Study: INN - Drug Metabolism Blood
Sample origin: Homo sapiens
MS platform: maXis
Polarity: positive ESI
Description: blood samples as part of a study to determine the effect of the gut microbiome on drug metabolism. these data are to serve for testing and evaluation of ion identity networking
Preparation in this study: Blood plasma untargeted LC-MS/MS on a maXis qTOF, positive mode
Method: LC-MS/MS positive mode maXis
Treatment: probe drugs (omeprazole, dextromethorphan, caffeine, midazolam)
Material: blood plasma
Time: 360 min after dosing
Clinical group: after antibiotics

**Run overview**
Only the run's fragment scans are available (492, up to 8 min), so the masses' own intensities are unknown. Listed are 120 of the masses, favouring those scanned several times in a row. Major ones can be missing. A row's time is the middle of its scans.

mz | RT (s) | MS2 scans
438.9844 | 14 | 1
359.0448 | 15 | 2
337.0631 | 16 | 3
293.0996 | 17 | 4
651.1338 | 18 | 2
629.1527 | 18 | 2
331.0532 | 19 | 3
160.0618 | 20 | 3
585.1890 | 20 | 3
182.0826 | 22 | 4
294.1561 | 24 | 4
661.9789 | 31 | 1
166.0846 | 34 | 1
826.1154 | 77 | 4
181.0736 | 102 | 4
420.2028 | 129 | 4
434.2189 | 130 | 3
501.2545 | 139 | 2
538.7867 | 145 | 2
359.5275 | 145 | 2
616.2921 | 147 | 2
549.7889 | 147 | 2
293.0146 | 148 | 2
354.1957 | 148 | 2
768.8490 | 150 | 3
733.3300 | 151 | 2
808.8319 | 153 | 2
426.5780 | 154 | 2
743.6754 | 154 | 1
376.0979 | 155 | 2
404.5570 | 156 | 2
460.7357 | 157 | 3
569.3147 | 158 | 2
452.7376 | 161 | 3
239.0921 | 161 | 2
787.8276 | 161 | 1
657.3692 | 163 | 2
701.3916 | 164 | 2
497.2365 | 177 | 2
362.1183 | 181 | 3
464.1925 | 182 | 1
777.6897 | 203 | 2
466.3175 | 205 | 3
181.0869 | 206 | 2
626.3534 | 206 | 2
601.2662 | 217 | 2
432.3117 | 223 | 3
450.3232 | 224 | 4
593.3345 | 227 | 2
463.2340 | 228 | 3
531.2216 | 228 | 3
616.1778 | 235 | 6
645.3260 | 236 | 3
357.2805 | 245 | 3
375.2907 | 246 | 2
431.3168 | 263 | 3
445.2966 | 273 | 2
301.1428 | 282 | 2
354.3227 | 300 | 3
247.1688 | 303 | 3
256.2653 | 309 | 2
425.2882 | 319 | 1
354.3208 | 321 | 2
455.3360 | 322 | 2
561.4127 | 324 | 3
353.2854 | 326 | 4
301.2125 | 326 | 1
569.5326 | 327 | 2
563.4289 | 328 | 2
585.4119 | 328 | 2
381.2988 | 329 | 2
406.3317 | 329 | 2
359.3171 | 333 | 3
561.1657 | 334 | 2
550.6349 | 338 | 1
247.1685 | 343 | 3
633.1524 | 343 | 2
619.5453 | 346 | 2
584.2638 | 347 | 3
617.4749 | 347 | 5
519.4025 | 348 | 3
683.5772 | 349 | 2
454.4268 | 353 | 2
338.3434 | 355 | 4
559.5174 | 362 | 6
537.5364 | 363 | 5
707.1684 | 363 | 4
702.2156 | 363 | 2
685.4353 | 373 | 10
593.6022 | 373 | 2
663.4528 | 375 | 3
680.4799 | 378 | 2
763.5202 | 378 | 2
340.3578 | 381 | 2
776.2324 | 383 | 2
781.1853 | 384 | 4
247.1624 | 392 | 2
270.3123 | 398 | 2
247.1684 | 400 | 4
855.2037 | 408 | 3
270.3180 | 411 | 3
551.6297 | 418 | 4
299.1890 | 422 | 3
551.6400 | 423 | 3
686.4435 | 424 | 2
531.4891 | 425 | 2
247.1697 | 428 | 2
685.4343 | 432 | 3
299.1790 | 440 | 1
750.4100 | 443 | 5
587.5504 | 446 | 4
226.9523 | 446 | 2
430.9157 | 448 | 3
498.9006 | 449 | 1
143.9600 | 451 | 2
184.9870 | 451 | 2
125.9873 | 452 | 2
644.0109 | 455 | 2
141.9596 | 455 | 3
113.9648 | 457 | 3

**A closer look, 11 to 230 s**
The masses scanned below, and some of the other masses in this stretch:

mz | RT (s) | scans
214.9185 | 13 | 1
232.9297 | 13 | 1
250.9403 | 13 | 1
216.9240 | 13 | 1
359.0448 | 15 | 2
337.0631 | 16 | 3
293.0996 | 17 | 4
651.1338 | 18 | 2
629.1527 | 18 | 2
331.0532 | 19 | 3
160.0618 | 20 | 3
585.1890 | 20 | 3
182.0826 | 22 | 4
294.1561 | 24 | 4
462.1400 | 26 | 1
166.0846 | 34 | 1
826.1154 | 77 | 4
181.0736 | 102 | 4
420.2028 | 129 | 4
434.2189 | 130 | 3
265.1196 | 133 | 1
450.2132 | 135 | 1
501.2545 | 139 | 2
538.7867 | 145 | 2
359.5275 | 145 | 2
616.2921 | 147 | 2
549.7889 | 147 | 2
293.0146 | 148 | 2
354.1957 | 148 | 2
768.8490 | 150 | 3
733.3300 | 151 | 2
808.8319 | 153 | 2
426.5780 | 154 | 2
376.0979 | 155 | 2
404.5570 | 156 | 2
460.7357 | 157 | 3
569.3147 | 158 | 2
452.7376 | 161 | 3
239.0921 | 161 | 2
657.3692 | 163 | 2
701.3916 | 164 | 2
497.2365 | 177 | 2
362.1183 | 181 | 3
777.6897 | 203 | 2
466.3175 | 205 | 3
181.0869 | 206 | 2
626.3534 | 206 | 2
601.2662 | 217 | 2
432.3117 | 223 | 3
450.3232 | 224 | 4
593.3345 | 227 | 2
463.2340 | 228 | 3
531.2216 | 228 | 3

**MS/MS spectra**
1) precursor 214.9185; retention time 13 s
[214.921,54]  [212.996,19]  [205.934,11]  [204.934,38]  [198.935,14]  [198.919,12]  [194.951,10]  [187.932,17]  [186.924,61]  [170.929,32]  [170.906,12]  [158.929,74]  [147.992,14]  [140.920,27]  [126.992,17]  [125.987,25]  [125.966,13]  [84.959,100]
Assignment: Likely inorganic or metal-containing ion.

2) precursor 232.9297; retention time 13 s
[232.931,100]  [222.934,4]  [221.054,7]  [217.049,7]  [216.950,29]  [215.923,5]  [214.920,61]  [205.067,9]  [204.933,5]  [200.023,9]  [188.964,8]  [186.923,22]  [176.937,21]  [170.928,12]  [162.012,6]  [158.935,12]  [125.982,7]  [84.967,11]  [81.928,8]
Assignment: Likely inorganic or metal-containing ion. This scan alone may not settle the call.

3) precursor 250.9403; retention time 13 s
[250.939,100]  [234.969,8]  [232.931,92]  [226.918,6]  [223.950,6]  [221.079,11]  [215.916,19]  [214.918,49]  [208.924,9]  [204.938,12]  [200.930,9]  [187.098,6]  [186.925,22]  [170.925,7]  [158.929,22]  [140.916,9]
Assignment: Losses from the precursor: H2O to 232.931, 2 H2O to 214.918, CH2O2 + H2O to 186.925. No confident formula. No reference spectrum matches.

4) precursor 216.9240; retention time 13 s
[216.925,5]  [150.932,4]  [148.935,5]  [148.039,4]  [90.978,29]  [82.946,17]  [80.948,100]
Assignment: Reads as salt cluster ion (C2O2ClF3Na3+).

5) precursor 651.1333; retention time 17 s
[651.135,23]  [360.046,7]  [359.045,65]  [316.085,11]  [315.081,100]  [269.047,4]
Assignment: Candidate ion formulas, none certain: C32H27O15+, score 0.30. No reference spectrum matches.

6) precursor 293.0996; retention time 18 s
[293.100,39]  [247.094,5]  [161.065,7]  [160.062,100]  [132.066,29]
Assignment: EDTA, C10H16N2O8, [M+H]+, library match (level 2). SMILES O=C(O)CN(CCN(CC(=O)O)CC(=O)O)CC(=O)O. Compound class: Organic acids and derivatives > Carboxylic acids and derivatives.
Peak assignments:
293.100 precursor
247.094 C9H15N2O6+ (CH2O2 lost)
160.062 C6H10NO4+ from *CCN(CC(=O)O)CC(=O)O
132.066 C5H10NO3+ (C5H7NO5 lost)

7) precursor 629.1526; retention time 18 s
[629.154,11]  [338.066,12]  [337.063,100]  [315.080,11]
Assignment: Candidate ion formulas, none certain: C30H29O15+, score 0.29. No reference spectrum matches.

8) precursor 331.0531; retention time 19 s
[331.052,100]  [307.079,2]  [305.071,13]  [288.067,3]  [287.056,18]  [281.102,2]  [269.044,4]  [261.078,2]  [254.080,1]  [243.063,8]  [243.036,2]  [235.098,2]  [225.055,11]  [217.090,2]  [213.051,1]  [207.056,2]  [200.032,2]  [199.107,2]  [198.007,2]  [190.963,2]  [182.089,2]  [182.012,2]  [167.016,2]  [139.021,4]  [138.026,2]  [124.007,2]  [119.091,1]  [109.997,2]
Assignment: Elutes with scan 6, and together they fit one molecule, C10H16N2O8, as [M+H]+ there and [M+K]+ here. That would make the ion C10H16KN2O8+.

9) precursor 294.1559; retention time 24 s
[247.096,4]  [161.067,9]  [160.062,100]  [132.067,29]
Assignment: Likely formula C12H23NO7 ([M+H]+, ion C12H24NO7+). Likely class: Carboxylic acids and derivatives.
Peak assignments:
160.062 C6H10NO4+ (C6H14O3 lost)
132.067 C5H10NO3+ (C7H14O4 lost)

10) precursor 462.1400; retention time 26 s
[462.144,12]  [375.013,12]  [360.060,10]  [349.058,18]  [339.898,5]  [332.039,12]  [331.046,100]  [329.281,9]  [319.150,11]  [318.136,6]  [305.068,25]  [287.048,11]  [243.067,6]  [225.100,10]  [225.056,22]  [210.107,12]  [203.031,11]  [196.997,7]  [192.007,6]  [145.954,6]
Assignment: Candidate ion formulas, none certain: C14H28N3O12S+, score 0.09. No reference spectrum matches.

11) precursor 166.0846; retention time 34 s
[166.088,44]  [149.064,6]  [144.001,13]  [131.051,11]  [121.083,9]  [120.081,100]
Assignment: [M+H]+ of C9H11NO2; best candidate, uncertain: Phenylalanine, NC(Cc1ccccc1)C(=O)O. This scan alone may not settle the call.
Peak assignments:
166.088 precursor
120.081 C8H10N+ (CH2O2 lost)
Ranked candidates for C9H11NO2 [M+H]+:
67% Phenylalanine, NC(Cc1ccccc1)C(=O)O
33% other

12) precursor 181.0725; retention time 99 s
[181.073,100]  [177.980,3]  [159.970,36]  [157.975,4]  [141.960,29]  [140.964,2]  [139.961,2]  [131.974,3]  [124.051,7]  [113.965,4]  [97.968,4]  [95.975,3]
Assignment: Likely inorganic or metal-containing ion.

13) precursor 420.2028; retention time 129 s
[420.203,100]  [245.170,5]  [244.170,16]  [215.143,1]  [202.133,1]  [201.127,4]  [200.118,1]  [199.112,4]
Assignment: Tentatively O=C(O)C1OC(Oc2ccc3c(c2)C24CCCCC2C(C3)NCC4)C(O)C(O)C1O or a related isomer (C22H29NO7, [M+H]+). Likely class: Morphinans.
Peak assignments:
420.203 precursor
244.170 C16H22NO+ (C6H8O6 lost)
215.143 C15H19O+
201.127 C14H17O+
199.112 C14H15O+

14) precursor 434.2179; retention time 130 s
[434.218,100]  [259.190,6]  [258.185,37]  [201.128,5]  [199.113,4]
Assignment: Tentatively dextrorphan O-glucuronide, CN1CCC23CCCCC2C1Cc1ccc(OC2OC(C(=O)O)C(O)C(O)C2O)cc13 or a related isomer (C23H31NO7, [M+H]+). Likely class: Morphinans.
Peak assignments:
434.218 precursor
258.185 C17H24NO+ (C6H8O6 lost)
201.128 C14H17O+
199.113 C14H15O+

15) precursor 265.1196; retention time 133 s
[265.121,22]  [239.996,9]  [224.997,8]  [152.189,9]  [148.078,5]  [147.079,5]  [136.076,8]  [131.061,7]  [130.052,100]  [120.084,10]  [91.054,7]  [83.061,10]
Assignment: [M+H]+ of C13H16N2O4, probably Phenylacetylglutamine, NC(=O)CCC(NC(=O)Cc1ccccc1)C(=O)O. Likely class: Carboxylic acids and derivatives.
Peak assignments:
265.121 precursor
147.079 C10H11O+ (C3H6N2O3 lost)
136.076 C8H10NO+ from *NC(=O)Cc1ccccc1
131.061 C8H7N2+ (C5H10O4 lost)
91.054 C7H7+ benzyl/tropylium
83.061 C4H7N2+ (C9H10O4 lost)
Ranked candidates for C13H16N2O4 [M+H]+:
74% Phenylacetylglutamine, NC(=O)CCC(NC(=O)Cc1ccccc1)C(=O)O
26% other

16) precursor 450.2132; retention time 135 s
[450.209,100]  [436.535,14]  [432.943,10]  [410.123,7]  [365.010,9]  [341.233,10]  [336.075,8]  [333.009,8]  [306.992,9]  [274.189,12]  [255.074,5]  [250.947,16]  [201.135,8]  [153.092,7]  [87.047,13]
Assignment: Best ion formula, uncertain: C23H32NO8+. This scan alone may not settle the call.

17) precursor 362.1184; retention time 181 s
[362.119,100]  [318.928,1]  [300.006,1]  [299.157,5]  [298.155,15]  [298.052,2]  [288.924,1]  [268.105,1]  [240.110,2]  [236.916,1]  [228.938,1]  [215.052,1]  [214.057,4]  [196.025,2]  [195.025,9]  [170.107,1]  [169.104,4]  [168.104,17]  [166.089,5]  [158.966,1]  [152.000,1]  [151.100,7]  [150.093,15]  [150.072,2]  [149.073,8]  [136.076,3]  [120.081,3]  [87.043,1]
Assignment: Omeprazole sulfone, COc1ccc2nc(S(=O)(=O)Cc3ncc(C)c(OC)c3C)[nH]c2c1; C17H19N3O4S, [M+H]+. No standard was run. Likely class: Benzimidazoles.
Peak assignments:
362.119 precursor
298.155 C17H20N3O2+ (O2S lost)
298.052 C16H12NO3S+
268.105 C15H14N3O2+ (C2H6O2S lost)
215.052 C13H11OS+ (C4H9N3O3 lost)
168.104 C9H14NO2+ (C8H6N2O2S lost)
152.000 C3H6NO4S+
136.076 C8H10NO+ from *c1ncc(C)c(OC)c1C
120.081 C8H10N+
87.043 C4H7O2+
Ranked candidates for C17H19N3O4S [M+H]+:
93% Omeprazole sulfone, COc1ccc2nc(S(=O)(=O)Cc3ncc(C)c(OC)c3C)[nH]c2c1
7% other

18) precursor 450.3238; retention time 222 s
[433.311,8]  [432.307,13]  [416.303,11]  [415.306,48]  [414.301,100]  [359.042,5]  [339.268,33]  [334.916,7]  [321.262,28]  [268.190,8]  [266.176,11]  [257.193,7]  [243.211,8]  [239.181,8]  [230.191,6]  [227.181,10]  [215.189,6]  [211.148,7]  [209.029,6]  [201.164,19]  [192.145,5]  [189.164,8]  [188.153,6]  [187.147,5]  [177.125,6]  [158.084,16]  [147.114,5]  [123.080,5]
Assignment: Tentative: Glycoursodeoxycholic acid (C26H43NO5, [M+H]+), C(CC(=O)NCC(=O)O)C(C)C1CCC2C3C(O)CC4CC(O)CCC4(C)C3CCC12C, or a close isomer.
Peak assignments:
432.307 C26H42NO4+ (H2O lost)
414.301 C26H40NO3+ (2 H2O lost)
339.268 C24H35O+
321.262 C17H37O5+ (C9H7N lost)
266.176 C15H24NO3+ (C11H20O2 lost)
257.193 C18H25O+ (C8H19NO4 lost)
239.181 C18H23+
211.148 C16H19+
201.164 C15H21+
189.164 C14H21+
187.147 C14H19+

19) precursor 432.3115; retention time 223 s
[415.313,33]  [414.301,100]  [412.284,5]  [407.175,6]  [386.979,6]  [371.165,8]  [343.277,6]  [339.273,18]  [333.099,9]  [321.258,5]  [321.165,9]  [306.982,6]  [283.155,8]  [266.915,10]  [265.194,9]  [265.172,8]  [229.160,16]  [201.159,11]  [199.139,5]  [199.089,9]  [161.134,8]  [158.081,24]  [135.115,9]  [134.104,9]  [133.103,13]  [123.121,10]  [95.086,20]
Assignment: Appears at about the same time as scan 18, and together they fit one molecule, C26H43NO5, as [M+H]+ there and [M+H-H2O]+ here. That would make the ion C26H42NO4+.
Peak assignments:
414.301 C26H40NO3+ (H2O lost)
321.258 C24H33+
229.160 C16H21O+
161.134 C12H17+
158.081 C7H12NO3+
95.086 C7H11+

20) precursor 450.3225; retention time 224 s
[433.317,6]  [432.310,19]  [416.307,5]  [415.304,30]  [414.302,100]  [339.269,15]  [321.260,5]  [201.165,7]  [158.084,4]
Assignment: Level 2: Glycoursodeoxycholic acid | C26H43NO5 | [M+H]+ | CC(CCC(=O)NCC(=O)O)C1CCC2C3C(O)CC4CC(O)CCC4(C)C3CCC12C The spectrum does not separate it from Glycohyodeoxycholic acid (CC(CCC(=O)NCC(=O)O)C1CCC2C3CC(O)C4CC(O)CCC4(C)C3CCC12C). Class: Steroids and steroid derivatives.
Peak assignments:
432.310 C26H42NO4+ (H2O lost)
414.302 C26H40NO3+ (2 H2O lost)
339.269 C24H35O+
321.260 C24H33+
201.165 C15H21+

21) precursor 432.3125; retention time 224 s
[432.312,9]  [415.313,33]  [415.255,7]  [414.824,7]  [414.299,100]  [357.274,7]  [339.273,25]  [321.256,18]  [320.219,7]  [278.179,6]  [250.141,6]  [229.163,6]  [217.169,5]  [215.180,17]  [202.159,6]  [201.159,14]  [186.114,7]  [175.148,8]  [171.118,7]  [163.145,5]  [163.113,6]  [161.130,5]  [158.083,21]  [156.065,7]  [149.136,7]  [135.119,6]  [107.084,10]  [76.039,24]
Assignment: Appears at about the same time as scan 20, and together they fit one molecule, C26H43NO5, as [M+H]+ there and [M+H-H2O]+ here. So this ion is probably C26H42NO4+.
Peak assignments:
432.312 precursor
414.299 C26H40NO3+ (H2O lost)
321.256 C24H33+
320.219 C19H30NO3+ (C7H12O lost)
250.141 C14H20NO3+ (C12H22O lost)
215.180 C16H23+
202.159 C14H20N+
186.114 C9H16NO3+
175.148 C13H19+
171.118 C13H15+
163.113 C11H15O+
158.083 C7H12NO3+
156.065 C7H10NO3+
135.119 C10H15+
107.084 C8H11+
76.039 C2H6NO2+

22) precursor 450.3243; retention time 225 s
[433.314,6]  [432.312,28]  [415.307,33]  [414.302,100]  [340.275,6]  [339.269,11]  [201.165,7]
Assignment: Tentative: Glycoursodeoxycholic acid (C26H43NO5, [M+H]+), C1CC2(C)C(CC1O)CC(O)C1C2CCC2(C)C(C(C)CCC(=O)NCC(=O)O)CCC12, or a close isomer. Alternative with the same formula: Glycohyodeoxycholic acid (CC(CCC(=O)NCC(=O)O)C1CCC2C3CC(O)C4CC(O)CCC4(C)C3CCC12C). Class: Lipids and lipid-like molecules > Steroids and steroid derivatives.
Peak assignments:
432.312 C26H42NO4+ (H2O lost)
414.302 C26H40NO3+ (2 H2O lost)
339.269 C24H35O+
201.165 C15H21+

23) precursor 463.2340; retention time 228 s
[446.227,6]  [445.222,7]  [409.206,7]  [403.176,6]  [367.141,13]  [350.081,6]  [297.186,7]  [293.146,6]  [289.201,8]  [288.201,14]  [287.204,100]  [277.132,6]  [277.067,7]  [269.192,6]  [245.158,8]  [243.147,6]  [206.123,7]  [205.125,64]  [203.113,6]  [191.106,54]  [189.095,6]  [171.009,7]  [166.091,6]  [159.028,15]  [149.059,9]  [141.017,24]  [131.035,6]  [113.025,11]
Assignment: The ion is C25H35O8+.
Peak assignments:
445.222 C25H33O7+ (H2O lost)
403.176 C22H27O7+ (C3H8O lost)
367.141 C18H23O8+ (C7H12 lost)
297.186 C20H25O2+ (C5H10O6 lost)
289.201 C15H29O5+ (C10H6O3 lost)
287.204 C19H27O2+ (C6H8O6 lost)
269.192 C19H25O+ (C6H10O7 lost)
191.106 C12H15O2+
159.028 C6H7O5+
149.059 C9H9O2+
141.017 C6H5O4+
131.035 C5H7O4+
113.025 C5H5O3+

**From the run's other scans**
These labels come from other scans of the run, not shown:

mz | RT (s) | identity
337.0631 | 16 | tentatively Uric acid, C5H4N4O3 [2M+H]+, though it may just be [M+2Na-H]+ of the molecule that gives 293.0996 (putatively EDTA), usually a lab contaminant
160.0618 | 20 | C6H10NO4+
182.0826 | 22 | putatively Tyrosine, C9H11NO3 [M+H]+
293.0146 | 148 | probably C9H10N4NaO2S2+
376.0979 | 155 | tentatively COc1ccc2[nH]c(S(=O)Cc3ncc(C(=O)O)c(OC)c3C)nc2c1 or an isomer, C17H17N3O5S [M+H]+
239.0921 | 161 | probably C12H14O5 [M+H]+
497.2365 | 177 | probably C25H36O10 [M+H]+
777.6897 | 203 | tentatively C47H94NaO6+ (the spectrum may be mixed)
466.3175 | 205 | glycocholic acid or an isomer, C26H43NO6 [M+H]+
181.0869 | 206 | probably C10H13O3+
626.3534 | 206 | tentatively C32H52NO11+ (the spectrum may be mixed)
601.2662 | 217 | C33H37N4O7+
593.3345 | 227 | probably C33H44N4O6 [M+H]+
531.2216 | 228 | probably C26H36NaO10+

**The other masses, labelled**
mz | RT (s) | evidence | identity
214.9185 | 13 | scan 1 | probably an inorganic or metal-containing ion
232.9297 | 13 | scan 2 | probably an inorganic or metal-containing ion
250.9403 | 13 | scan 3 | unassigned
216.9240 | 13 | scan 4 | probably a salt cluster ion
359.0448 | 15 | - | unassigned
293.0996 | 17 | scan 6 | putatively EDTA, C10H16N2O8 [M+H]+, usually a lab contaminant
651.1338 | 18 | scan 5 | unassigned
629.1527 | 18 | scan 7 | unassigned
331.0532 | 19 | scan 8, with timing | probably [M+K]+ of the molecule that gives 293.0996 (putatively EDTA), usually a lab contaminant
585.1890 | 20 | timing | probably [2M+H]+ of the molecule that gives 293.0996 (putatively EDTA), usually a lab contaminant
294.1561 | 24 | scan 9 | probably C12H23NO7 [M+H]+
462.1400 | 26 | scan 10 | unassigned
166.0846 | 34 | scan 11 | tentatively Phenylalanine, C9H11NO2 [M+H]+
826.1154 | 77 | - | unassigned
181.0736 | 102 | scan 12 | probably an inorganic or metal-containing ion
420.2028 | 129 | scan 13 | tentatively O=C(O)C1OC(Oc2ccc3c(c2)C24CCCCC2C(C3)NCC4)C(O)C(O)C1O or an isomer, C22H29NO7 [M+H]+
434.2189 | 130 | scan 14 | tentatively dextrorphan O-glucuronide or an isomer, C23H31NO7 [M+H]+
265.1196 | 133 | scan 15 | likely Phenylacetylglutamine, C13H16N2O4 [M+H]+
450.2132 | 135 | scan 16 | tentatively C23H32NO8+
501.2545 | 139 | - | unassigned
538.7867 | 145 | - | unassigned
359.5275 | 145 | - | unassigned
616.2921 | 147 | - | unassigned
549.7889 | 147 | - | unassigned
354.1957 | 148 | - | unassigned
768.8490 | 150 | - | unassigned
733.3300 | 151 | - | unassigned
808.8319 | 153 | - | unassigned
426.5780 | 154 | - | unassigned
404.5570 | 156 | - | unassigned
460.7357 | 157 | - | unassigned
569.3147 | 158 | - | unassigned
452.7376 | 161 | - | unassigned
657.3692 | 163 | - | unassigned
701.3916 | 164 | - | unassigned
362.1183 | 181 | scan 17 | Omeprazole sulfone, C17H19N3O4S [M+H]+
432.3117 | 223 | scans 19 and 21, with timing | probably [M+H-H2O]+ of the molecule that gives 450.3232 (putatively Glycoursodeoxycholic acid or an isomer)
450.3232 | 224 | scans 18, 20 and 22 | putatively Glycoursodeoxycholic acid or an isomer, C26H43NO5 [M+H]+
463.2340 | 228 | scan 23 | C25H35O8+

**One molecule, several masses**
- At 17 s, 3 masses probably come from one molecule, putatively EDTA (C10H16N2O8), usually a lab contaminant: 293.0996 [M+H]+, 331.0532 [M+K]+ and 585.1890 [2M+H]+.
- At 224 s, 2 masses probably come from one molecule, putatively Glycoursodeoxycholic acid or an isomer (C26H43NO5): 450.3232 [M+H]+ and 432.3117 [M+H-H2O]+.